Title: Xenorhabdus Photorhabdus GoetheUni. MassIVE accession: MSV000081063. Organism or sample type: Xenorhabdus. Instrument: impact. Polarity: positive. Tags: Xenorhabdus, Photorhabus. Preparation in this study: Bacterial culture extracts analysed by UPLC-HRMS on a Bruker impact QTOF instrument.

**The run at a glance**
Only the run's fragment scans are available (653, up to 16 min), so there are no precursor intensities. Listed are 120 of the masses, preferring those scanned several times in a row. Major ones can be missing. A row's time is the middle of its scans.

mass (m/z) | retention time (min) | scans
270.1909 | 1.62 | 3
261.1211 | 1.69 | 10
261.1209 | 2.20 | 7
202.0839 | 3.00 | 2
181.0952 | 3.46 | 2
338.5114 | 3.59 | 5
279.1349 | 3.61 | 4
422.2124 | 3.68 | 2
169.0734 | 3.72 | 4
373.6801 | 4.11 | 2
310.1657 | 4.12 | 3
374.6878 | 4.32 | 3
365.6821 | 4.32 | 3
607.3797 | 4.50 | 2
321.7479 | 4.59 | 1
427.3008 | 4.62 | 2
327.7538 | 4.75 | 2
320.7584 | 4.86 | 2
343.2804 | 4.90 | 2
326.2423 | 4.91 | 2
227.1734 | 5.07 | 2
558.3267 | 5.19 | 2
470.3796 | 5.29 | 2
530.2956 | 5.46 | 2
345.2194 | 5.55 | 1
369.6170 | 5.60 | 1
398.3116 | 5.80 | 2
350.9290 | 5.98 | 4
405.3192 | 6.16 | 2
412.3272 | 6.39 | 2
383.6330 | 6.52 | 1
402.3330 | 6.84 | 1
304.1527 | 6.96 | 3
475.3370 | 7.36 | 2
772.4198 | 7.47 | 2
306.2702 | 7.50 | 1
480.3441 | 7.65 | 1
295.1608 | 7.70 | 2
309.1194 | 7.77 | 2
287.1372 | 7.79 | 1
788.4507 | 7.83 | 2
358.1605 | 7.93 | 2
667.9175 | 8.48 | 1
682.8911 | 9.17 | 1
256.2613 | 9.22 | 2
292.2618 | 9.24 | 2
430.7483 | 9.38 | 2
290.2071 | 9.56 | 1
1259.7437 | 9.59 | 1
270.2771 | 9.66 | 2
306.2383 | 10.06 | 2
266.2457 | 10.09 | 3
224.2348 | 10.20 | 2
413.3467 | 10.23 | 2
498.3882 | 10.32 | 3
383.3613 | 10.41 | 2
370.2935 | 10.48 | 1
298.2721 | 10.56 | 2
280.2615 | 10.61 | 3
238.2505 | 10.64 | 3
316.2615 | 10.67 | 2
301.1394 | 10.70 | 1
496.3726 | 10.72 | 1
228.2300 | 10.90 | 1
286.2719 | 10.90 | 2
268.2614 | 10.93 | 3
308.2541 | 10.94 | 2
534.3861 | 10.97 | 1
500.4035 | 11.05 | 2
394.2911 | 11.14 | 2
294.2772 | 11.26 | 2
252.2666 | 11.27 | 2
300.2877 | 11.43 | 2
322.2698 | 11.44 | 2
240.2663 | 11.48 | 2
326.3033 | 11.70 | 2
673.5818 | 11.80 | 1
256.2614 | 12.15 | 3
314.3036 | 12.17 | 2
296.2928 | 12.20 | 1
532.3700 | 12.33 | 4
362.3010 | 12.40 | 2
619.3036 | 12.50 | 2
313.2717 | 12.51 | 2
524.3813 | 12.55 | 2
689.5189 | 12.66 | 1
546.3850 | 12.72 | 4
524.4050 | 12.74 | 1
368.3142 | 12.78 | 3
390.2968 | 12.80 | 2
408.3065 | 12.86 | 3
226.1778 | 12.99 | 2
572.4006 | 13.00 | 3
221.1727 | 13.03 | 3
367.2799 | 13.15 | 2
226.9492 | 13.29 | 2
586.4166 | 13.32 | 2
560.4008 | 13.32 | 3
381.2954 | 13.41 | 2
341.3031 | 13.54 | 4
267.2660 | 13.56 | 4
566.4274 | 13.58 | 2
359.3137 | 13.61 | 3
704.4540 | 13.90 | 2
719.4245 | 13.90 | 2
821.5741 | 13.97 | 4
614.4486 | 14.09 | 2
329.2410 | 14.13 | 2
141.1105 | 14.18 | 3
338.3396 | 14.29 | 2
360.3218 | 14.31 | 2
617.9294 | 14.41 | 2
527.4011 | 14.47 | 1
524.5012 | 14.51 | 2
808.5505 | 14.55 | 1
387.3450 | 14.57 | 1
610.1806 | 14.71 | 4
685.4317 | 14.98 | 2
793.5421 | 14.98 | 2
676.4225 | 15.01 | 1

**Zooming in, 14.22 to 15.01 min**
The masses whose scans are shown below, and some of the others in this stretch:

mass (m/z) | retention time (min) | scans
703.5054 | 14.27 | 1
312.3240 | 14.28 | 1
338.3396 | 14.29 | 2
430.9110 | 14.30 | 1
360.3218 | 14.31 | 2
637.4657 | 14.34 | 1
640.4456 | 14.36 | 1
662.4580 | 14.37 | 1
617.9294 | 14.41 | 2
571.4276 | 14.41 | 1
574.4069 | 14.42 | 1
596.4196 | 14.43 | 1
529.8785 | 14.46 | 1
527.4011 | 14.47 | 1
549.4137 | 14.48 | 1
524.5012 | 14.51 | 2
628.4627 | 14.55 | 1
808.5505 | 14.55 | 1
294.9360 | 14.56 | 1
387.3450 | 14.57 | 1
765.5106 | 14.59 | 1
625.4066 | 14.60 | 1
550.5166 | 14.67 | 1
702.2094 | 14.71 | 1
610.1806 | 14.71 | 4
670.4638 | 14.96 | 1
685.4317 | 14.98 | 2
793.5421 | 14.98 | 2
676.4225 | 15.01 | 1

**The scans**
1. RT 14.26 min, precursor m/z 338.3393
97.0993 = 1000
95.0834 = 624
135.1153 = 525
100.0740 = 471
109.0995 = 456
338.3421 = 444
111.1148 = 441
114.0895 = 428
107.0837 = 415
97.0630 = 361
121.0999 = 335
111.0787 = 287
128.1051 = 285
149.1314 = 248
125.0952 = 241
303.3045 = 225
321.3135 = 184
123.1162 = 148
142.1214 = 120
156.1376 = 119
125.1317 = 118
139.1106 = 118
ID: C22H43NO, [M+H]+: FA 22:1 amide or an isomer (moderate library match). Belongs to fatty acid amide.
Peaks:
95.0834 C7H11+
97.0993 C7H13+
100.0740 C5H10NO+
107.0837 C8H11+
109.0995 C8H13+
111.1148 C8H15+
114.0895 C6H12NO+
121.0999 C9H13+
123.1162 C9H15+
125.0952 C8H13O+
128.1051 C7H14NO+
135.1153 C10H15+
139.1106 C9H15O+
142.1214 C8H16NO+
149.1314 C11H17+
156.1376 C9H18NO+
303.3045 C22H39+ (H2O + NH3 lost)
321.3135 C22H41O+ (NH3 lost)
338.3421 precursor

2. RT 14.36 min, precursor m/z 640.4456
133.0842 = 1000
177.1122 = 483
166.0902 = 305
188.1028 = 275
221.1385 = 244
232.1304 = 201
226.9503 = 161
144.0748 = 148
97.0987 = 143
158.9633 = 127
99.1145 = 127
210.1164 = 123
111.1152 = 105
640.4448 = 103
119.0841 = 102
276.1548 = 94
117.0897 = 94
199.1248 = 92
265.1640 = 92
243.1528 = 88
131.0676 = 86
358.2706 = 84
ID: Small ions: 111.1152 C8H15+, 99.1145 C7H15+, 97.0987 C7H13+. Formula: undetermined. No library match.

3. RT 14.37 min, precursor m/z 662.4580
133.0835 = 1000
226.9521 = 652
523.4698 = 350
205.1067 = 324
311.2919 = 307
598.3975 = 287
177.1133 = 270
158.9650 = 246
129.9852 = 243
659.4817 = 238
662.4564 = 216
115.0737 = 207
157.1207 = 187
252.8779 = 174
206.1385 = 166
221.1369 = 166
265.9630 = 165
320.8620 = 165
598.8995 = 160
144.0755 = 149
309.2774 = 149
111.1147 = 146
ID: Small ions: 111.1147 C8H15+. Formula: undetermined. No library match.

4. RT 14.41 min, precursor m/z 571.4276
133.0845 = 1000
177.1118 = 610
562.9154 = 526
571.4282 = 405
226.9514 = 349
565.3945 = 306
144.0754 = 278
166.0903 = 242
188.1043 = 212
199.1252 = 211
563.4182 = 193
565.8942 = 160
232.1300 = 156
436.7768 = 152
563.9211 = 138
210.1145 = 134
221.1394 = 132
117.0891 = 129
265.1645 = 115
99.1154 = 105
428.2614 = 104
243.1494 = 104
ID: Small ions: 99.1154 C7H15+. Formula: undetermined. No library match.

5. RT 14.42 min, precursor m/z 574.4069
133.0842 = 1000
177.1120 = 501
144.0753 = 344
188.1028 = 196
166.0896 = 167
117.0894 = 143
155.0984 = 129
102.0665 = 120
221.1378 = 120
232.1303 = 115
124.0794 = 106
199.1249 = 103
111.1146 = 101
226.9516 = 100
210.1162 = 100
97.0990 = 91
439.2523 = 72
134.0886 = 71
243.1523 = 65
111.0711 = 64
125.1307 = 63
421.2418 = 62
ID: Small ions: 125.1307 C9H17+, 111.1146 C8H15+, 97.0990 C7H13+. Formula: undetermined. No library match.

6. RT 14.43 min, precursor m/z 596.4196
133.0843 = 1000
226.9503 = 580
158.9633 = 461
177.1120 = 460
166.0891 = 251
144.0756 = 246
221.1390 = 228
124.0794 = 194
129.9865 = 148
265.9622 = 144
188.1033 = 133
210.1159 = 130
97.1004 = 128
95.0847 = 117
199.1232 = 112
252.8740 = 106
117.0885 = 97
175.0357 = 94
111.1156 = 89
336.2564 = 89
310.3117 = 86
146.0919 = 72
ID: Small ions: 111.1156 C8H15+, 97.1004 C7H13+. Formula: undetermined. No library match.

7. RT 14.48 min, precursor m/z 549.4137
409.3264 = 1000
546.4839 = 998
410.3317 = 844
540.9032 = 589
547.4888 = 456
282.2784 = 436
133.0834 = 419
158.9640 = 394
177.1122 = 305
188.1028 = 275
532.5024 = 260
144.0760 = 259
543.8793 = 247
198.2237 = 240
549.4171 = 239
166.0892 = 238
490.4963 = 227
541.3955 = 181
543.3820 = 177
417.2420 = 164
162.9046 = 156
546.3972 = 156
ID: Formula: undetermined. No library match.

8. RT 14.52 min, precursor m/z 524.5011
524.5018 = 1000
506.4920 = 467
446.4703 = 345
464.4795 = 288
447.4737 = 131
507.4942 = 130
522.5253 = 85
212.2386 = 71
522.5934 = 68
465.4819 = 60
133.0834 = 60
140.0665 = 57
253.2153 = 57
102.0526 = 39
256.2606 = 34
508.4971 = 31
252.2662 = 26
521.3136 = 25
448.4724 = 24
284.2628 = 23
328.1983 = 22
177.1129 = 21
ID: Likely formula C33H65NO3 ([M+H]+, ion C33H66NO3+).
Peaks:
102.0526 C4H8NO2+
252.2662 C17H34N+
253.2153 C16H29O2+
256.2606 C16H34NO+
446.4703 C31H60N+ (C2H6O3 lost)
464.4795 C31H62NO+ (C2H4O2 lost)
506.4920 C33H64NO2+ (H2O lost)
524.5018 precursor

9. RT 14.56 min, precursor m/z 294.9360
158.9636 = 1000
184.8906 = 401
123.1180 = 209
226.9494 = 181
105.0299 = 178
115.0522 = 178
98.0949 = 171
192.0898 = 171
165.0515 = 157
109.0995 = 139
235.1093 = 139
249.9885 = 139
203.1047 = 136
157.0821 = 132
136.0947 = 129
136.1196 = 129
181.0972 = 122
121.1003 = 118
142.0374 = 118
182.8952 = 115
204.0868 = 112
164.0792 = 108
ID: Formula: undetermined. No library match.

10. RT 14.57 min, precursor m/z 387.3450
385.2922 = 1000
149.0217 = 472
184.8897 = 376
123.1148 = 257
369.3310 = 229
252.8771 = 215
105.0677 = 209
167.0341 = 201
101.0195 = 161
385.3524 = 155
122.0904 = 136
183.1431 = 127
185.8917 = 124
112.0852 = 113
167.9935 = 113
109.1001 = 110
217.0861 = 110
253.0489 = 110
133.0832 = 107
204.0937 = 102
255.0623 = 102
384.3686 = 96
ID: Composition C23H47O4+; not identified further. This scan alone may not settle the call. Much of the strong signal is not assigned to this ion.

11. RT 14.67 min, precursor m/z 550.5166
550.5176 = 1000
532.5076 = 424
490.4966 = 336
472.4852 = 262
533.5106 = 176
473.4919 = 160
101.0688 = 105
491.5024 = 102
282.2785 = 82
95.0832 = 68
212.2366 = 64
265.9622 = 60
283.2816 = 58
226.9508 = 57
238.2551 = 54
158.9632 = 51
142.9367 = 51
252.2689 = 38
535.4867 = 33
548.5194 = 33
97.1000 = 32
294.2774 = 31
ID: Likely formula C35H67NO3 ([M+H]+, ion C35H68NO3+).
Peaks:
95.0832 C7H11+
97.1000 C7H13+
212.2366 C14H30N+
252.2689 C17H34N+
282.2785 C18H36NO+
294.2774 C19H36NO+
472.4852 C33H62N+ (C2H6O3 lost)
490.4966 C33H64NO+ (C2H4O2 lost)
532.5076 C35H66NO2+ (H2O lost)
550.5176 precursor

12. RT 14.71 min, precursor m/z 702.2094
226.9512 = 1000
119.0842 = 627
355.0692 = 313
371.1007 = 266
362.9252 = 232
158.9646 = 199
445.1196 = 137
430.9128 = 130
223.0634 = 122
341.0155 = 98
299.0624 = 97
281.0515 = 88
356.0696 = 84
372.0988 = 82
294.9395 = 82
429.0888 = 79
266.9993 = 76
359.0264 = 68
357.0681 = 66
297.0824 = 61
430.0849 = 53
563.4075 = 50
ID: Reads as siloxane background ion. This scan alone may not settle the call.

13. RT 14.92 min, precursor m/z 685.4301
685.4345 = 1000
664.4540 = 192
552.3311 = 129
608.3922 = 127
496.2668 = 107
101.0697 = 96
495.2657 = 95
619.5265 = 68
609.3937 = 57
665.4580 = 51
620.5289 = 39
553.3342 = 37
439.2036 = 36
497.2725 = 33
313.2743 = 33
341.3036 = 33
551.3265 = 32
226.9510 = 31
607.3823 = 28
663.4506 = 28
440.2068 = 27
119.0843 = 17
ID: Likely formula C42H63O4P ([M+Na]+, ion C42H63NaO4P+).

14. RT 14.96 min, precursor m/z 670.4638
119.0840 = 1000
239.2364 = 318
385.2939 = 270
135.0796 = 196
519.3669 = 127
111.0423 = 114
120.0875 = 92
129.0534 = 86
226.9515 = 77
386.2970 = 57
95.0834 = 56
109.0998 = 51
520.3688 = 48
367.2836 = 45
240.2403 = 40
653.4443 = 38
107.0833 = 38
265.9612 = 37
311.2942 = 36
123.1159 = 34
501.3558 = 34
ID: Best ion formula, uncertain: C40H64NO7+.
Peaks:
95.0834 C7H11+
109.0998 C8H13+
111.0423 C6H7O2+
119.0840 C9H11+
129.0534 C6H9O3+
135.0796 C9H11O+
239.2364 C16H31O+
519.3669 C31H51O6+

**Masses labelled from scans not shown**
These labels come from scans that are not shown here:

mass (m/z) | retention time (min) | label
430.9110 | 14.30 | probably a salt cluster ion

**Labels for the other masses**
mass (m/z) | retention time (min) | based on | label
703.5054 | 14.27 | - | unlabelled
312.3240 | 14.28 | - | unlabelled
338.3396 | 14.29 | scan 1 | tentatively FA 22:1 amide or an isomer, C22H43NO [M+H]+, usually a lab contaminant
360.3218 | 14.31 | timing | probably [M+Na]+ of the molecule that gives 338.3396 (tentatively FA 22:1 amide or an isomer), usually a lab contaminant
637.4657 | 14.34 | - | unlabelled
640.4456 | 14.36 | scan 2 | unlabelled
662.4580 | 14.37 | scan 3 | unlabelled
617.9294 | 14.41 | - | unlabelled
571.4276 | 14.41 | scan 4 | unlabelled
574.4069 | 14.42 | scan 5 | unlabelled
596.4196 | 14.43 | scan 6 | unlabelled
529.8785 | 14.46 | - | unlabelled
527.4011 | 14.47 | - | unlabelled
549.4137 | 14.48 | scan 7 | unlabelled
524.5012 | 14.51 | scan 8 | probably C33H65NO3 [M+H]+
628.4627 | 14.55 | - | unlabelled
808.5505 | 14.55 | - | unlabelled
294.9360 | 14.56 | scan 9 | unlabelled
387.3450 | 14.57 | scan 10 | probably C23H47O4+ (the spectrum may be mixed)
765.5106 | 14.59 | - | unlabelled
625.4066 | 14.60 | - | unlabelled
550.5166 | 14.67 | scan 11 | probably C35H67NO3 [M+H]+
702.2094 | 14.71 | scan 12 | probably a siloxane background ion
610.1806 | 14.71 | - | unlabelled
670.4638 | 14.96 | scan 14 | tentatively C40H64NO7+
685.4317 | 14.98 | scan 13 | probably C42H63O4P [M+Na]+
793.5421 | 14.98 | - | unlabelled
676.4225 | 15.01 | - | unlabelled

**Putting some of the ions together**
- At 14.29 min, 2 masses probably come from one molecule, tentatively FA 22:1 amide or an isomer (C22H43NO), usually a lab contaminant: 338.3396 [M+H]+ and 360.3218 [M+Na]+.